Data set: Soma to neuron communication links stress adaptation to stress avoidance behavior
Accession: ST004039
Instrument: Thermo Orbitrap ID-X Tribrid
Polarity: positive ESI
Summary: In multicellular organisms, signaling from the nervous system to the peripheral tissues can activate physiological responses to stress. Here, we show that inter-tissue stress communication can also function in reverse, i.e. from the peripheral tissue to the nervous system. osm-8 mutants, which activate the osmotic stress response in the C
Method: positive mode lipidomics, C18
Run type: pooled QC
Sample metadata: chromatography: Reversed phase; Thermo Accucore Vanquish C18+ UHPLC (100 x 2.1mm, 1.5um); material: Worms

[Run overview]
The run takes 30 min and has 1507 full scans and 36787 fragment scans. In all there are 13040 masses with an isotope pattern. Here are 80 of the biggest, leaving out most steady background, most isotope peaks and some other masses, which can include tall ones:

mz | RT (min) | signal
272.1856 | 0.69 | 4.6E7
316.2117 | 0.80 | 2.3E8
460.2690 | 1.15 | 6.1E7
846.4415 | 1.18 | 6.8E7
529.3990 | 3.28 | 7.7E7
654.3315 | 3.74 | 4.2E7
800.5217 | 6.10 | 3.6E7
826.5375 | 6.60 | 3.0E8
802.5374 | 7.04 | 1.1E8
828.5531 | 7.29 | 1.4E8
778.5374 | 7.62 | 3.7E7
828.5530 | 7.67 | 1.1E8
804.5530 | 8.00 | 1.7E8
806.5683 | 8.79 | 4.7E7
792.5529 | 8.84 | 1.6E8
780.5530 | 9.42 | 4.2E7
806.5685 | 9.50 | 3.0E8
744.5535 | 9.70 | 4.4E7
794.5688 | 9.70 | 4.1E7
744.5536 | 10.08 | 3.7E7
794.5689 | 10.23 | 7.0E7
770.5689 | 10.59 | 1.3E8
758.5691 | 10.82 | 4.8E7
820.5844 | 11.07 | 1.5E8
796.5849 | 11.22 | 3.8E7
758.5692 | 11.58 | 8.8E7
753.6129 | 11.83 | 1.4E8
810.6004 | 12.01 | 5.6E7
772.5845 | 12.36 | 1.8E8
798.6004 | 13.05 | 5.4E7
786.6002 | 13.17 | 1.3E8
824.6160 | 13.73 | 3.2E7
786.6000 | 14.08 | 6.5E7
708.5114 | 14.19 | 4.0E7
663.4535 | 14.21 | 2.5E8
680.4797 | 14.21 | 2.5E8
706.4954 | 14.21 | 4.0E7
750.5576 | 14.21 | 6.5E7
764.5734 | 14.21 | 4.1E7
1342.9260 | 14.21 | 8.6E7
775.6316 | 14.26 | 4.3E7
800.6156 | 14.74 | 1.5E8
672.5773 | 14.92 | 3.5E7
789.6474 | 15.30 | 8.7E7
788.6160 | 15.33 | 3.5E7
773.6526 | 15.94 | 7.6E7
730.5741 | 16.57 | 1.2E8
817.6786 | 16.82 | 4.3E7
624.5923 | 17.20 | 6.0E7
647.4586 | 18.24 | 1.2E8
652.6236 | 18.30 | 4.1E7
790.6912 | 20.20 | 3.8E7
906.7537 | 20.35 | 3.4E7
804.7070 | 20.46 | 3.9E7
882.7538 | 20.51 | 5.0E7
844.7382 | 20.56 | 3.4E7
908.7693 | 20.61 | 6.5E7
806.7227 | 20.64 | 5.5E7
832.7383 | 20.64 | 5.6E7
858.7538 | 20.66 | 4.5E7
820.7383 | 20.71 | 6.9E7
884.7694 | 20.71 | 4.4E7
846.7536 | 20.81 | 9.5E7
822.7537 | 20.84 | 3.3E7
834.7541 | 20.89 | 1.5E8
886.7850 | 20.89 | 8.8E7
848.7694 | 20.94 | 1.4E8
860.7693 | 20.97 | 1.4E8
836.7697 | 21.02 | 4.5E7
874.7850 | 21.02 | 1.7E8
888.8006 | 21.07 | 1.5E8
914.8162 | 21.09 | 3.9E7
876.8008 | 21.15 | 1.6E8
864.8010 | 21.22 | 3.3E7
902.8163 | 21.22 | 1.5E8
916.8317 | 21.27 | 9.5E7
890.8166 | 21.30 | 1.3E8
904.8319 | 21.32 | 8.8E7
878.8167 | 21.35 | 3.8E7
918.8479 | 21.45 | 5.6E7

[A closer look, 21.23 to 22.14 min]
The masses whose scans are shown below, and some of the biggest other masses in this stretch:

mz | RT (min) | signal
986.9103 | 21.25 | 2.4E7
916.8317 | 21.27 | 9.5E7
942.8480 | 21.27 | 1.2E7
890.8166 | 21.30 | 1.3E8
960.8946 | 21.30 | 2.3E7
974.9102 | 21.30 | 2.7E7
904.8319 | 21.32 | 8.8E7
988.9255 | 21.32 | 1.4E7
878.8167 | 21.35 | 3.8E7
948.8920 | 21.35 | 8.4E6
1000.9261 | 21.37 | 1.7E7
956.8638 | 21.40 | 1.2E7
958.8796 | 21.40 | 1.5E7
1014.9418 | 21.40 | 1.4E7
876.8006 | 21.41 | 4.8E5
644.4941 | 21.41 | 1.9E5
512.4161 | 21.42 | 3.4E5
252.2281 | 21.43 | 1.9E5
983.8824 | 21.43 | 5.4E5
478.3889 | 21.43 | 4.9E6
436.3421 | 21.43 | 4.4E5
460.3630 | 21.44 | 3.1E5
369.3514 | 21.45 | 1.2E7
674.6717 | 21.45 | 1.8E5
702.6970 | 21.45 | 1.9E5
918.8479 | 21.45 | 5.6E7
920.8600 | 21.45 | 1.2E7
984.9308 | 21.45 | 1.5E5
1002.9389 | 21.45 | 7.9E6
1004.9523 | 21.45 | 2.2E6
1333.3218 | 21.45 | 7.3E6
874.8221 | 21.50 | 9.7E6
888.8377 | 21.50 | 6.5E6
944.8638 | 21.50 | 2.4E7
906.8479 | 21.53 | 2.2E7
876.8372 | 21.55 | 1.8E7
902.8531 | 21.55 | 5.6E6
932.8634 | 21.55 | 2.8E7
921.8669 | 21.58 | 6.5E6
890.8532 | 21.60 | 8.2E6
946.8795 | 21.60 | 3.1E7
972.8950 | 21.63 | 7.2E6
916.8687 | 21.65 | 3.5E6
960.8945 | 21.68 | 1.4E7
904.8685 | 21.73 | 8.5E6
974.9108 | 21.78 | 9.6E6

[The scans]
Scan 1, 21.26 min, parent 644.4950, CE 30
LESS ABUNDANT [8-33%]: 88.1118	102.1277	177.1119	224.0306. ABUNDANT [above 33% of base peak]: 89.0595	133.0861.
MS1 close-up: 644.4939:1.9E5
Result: Ion formula C32H70NO11+; adduct and structure open. Likely class: Organooxygen compounds.
Fragment ions:
- 89.0595 C4H9O2+
- 133.0861 C6H13O3+
- 177.1119 C8H17O4+

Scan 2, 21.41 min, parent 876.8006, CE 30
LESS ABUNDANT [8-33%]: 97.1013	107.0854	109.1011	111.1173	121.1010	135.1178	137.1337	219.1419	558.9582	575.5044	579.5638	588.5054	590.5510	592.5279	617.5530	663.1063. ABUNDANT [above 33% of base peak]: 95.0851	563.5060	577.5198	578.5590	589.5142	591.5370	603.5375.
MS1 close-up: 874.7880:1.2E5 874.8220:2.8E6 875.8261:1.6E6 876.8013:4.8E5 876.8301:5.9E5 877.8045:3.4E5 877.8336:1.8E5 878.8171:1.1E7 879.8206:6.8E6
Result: Ion formula C55H106NO6+; adduct and structure open. A better scan would help confirm this. The spectrum may be mixed.

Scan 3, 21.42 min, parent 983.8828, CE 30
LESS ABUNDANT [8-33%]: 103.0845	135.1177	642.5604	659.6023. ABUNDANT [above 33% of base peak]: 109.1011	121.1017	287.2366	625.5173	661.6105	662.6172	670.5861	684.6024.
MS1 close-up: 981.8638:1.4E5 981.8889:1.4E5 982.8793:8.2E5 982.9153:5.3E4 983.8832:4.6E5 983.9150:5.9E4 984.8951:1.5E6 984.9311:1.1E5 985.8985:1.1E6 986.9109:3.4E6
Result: Ion formula C63H116NO6+; adduct and structure open. The selected precursor is its M+1 isotope peak.

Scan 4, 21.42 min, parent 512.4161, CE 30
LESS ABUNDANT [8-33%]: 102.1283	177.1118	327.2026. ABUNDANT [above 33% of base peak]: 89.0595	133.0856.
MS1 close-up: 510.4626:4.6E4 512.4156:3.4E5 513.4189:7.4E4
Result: Likely formula C26H54O8 ([M+NH4]+, ion C26H58NO8+). Likely class: Organooxygen compounds.
Fragment ions:
- 89.0595 C4H9O2+
- 133.0856 C6H13O3+
- 177.1118 C8H17O4+

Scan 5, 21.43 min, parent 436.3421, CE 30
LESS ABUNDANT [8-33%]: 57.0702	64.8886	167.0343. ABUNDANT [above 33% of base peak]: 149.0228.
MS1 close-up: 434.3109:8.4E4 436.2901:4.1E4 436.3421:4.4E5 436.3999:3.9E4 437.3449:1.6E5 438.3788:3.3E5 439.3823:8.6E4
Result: Ion formula C26H46NO4+; adduct and structure open. Likely class: Benzene and substituted derivatives.
Fragment ions:
- 57.0702 C4H9+
- 149.0228 C8H5O3+
- 167.0343 C8H7O4+
Structure candidates for C26H42O4 [M+NH4]+, most likely first:
- Dinonyl phthalate, CCCCCCCCCOC(=O)c1ccccc1C(=O)OCCCCCCCCC (28%)
- Octyl decyl phthalate, CCCCCCCCCCOC(=O)c1ccccc1C(=O)OCCCCCCCC (7%)
- 2-octadecoxycarbonylbenzoic acid, CCCCCCCCCCCCCCCCCCOC(=O)c1ccccc1C(=O)O (5%)
- not listed (60%)

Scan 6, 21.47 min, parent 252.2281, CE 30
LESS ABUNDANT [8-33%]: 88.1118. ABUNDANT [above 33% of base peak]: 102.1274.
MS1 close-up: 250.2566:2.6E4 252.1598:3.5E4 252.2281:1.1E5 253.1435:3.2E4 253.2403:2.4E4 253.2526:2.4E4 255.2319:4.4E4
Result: Low-mass fragments fit 102.1274 C6H16N+, 88.1118 C5H14N+.

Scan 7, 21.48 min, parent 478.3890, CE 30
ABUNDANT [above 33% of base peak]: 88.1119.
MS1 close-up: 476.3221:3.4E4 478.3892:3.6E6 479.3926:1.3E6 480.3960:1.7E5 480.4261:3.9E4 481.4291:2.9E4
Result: Ion formula C29H52NO4+; adduct and structure open. Likely class: Steroids and steroid derivatives.
Fragment ions:
- 88.1119 C5H14N+

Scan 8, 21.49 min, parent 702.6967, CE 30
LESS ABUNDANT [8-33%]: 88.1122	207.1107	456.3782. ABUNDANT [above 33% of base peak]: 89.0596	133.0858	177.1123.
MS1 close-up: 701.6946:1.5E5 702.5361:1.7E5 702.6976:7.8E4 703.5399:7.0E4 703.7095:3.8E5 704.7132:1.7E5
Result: Low-mass fragments fit 133.0858 C6H13O3+, 89.0596 C4H9O2+, 88.1122 C5H14N+. Commonly read as 133.0858 (polyethylene glycol unit), 89.0596 (polyethylene glycol unit), though other structures fit. The spectrum may be mixed.

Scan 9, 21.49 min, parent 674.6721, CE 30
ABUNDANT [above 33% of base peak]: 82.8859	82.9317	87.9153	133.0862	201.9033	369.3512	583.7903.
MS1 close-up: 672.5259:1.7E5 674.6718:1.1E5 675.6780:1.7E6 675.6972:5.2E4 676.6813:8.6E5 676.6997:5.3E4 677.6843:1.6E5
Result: Reads as inorganic or metal-containing ion.

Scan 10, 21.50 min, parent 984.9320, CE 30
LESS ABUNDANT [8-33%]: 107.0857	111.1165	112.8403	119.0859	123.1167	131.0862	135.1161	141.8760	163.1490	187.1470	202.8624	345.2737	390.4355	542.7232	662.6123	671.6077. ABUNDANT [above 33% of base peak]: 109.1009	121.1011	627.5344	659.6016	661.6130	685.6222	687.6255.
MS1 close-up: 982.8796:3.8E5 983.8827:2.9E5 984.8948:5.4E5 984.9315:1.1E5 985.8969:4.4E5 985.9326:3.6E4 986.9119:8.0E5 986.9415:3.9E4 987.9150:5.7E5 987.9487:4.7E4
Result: Ion formula probably C64H122NO5+. Another ion of the same compound would help confirm this. The spectrum may be mixed.
Fragment ions:
- 107.0857 C8H11+
- 109.1009 C8H13+
- 111.1165 C8H15+
- 119.0859 C9H11+
- 121.1011 C9H13+
- 123.1167 C9H15+
- 131.0862 C10H11+
- 135.1161 C10H15+
- 187.1470 C14H19+
- 661.6130 C43H81O4+
- 687.6255 C45H83O4+

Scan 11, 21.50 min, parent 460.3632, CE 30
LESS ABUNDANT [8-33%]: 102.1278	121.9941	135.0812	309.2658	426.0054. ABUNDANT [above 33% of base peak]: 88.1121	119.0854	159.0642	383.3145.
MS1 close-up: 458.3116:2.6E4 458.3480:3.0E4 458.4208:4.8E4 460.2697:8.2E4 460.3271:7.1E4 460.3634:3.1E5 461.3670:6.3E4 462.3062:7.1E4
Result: Ion formula C25H50NO6+; adduct and structure open.
Fragment ions:
- 119.0854 C9H11+
- 135.0812 C9H11O+
- 159.0642 C7H11O4+
- 383.3145 C23H43O4+ (C2H7NO2 lost)

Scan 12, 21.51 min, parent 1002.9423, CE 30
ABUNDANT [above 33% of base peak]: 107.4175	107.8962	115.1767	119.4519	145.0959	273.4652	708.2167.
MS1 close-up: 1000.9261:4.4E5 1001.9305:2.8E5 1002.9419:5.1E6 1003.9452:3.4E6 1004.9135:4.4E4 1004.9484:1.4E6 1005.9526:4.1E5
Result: Ion formula probably C64H124NO6+. Much of the strong signal is not assigned to this ion.

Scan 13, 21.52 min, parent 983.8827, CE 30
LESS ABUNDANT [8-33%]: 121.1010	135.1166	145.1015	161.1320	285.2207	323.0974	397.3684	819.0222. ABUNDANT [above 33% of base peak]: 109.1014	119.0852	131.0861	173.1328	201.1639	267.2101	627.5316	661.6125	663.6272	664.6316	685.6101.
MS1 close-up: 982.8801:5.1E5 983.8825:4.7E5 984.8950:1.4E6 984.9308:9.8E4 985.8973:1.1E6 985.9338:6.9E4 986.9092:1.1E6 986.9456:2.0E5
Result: Ion formula C63H116NO6+; adduct and structure open. Likely class: Glycerolipids. The selected precursor is its M+1 isotope peak.

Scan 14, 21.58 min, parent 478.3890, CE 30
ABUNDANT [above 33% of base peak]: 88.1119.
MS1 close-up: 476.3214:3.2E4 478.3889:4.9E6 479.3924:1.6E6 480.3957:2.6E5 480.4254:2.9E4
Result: Ion formula C29H52NO4+; adduct and structure open. Likely class: Steroids and steroid derivatives. A better scan would help confirm this.
Fragment ions:
- 88.1119 C5H14N+

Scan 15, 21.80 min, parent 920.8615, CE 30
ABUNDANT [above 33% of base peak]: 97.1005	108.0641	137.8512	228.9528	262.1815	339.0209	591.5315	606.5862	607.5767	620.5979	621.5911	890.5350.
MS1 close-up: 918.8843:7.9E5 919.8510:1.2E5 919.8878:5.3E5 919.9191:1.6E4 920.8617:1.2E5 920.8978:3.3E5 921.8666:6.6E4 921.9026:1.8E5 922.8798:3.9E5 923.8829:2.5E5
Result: Ion formula C58H114NO6+; adduct and structure open. A better scan would help confirm this. The spectrum may be mixed.

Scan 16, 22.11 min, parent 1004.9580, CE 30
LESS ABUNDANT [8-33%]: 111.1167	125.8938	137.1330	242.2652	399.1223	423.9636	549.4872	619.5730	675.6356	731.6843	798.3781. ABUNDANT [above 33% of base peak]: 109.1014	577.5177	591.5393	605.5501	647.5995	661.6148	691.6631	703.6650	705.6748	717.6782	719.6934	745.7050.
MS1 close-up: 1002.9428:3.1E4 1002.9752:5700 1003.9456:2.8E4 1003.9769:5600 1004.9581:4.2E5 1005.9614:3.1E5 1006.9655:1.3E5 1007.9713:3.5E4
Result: [M+NH4]+ of TG 61:1, C64H122O6 (rule-based lipid annotation).
Fragment ions:
- 109.1014 C8H13+
- 111.1167 C8H15+
- 137.1330 C10H17+
- 577.5177 C37H69O4+
- 605.5501 C39H73O4+
- 705.6748 C46H89O4+
- 745.7050 C49H93O4+

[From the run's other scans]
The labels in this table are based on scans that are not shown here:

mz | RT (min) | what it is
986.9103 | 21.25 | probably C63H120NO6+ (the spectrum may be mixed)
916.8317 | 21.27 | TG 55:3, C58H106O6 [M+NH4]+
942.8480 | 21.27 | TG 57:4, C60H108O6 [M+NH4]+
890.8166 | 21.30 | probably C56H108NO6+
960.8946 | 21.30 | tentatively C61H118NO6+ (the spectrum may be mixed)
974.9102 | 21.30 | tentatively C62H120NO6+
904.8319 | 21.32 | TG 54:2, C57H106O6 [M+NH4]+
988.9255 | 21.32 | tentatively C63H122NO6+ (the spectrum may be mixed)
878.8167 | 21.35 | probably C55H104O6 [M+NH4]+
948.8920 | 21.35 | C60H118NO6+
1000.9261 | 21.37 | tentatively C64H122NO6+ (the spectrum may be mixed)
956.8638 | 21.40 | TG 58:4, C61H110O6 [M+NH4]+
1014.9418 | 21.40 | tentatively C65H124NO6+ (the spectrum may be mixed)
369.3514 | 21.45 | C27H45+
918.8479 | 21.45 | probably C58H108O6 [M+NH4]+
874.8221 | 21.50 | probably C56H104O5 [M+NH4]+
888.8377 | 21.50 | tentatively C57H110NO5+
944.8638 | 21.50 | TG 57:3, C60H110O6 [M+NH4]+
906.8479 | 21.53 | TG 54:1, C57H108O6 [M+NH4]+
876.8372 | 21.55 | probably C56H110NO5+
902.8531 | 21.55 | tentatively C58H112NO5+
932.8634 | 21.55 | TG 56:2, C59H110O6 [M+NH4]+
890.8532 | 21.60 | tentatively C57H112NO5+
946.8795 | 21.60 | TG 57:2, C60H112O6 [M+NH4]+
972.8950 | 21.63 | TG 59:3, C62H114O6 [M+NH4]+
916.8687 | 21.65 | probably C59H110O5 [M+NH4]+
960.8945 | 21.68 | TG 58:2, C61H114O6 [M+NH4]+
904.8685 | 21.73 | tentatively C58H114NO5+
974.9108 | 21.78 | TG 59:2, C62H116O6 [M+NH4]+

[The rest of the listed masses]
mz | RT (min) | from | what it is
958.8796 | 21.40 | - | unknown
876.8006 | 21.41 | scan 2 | probably C55H106NO6+ (the spectrum may be mixed)
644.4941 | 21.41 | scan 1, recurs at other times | C32H70NO11+ (perhaps background, or a peak's tail)
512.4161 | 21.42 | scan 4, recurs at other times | probably C26H54O8 [M+NH4]+ (perhaps background, or a peak's tail)
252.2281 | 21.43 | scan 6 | unknown
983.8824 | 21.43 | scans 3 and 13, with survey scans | probably an isotope peak of 982.8785
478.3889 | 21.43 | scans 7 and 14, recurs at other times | C29H52NO4+ (perhaps background, or a peak's tail)
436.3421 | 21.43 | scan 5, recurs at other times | C26H46NO4+ (perhaps background, or a peak's tail)
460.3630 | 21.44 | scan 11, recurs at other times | C25H50NO6+ (perhaps background, or a peak's tail)
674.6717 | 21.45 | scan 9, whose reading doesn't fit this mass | unknown
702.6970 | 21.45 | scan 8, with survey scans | probably an isotope peak of 701.6939
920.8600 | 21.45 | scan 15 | probably C58H114NO6+ (the spectrum may be mixed)
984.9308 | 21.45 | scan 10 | tentatively C64H122NO5+ (the spectrum may be mixed)
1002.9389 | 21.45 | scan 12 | tentatively C64H124NO6+ (the spectrum may be mixed)
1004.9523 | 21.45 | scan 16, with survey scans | probably an isotope peak of 1003.9452, and not the ion that its scan alone suggests
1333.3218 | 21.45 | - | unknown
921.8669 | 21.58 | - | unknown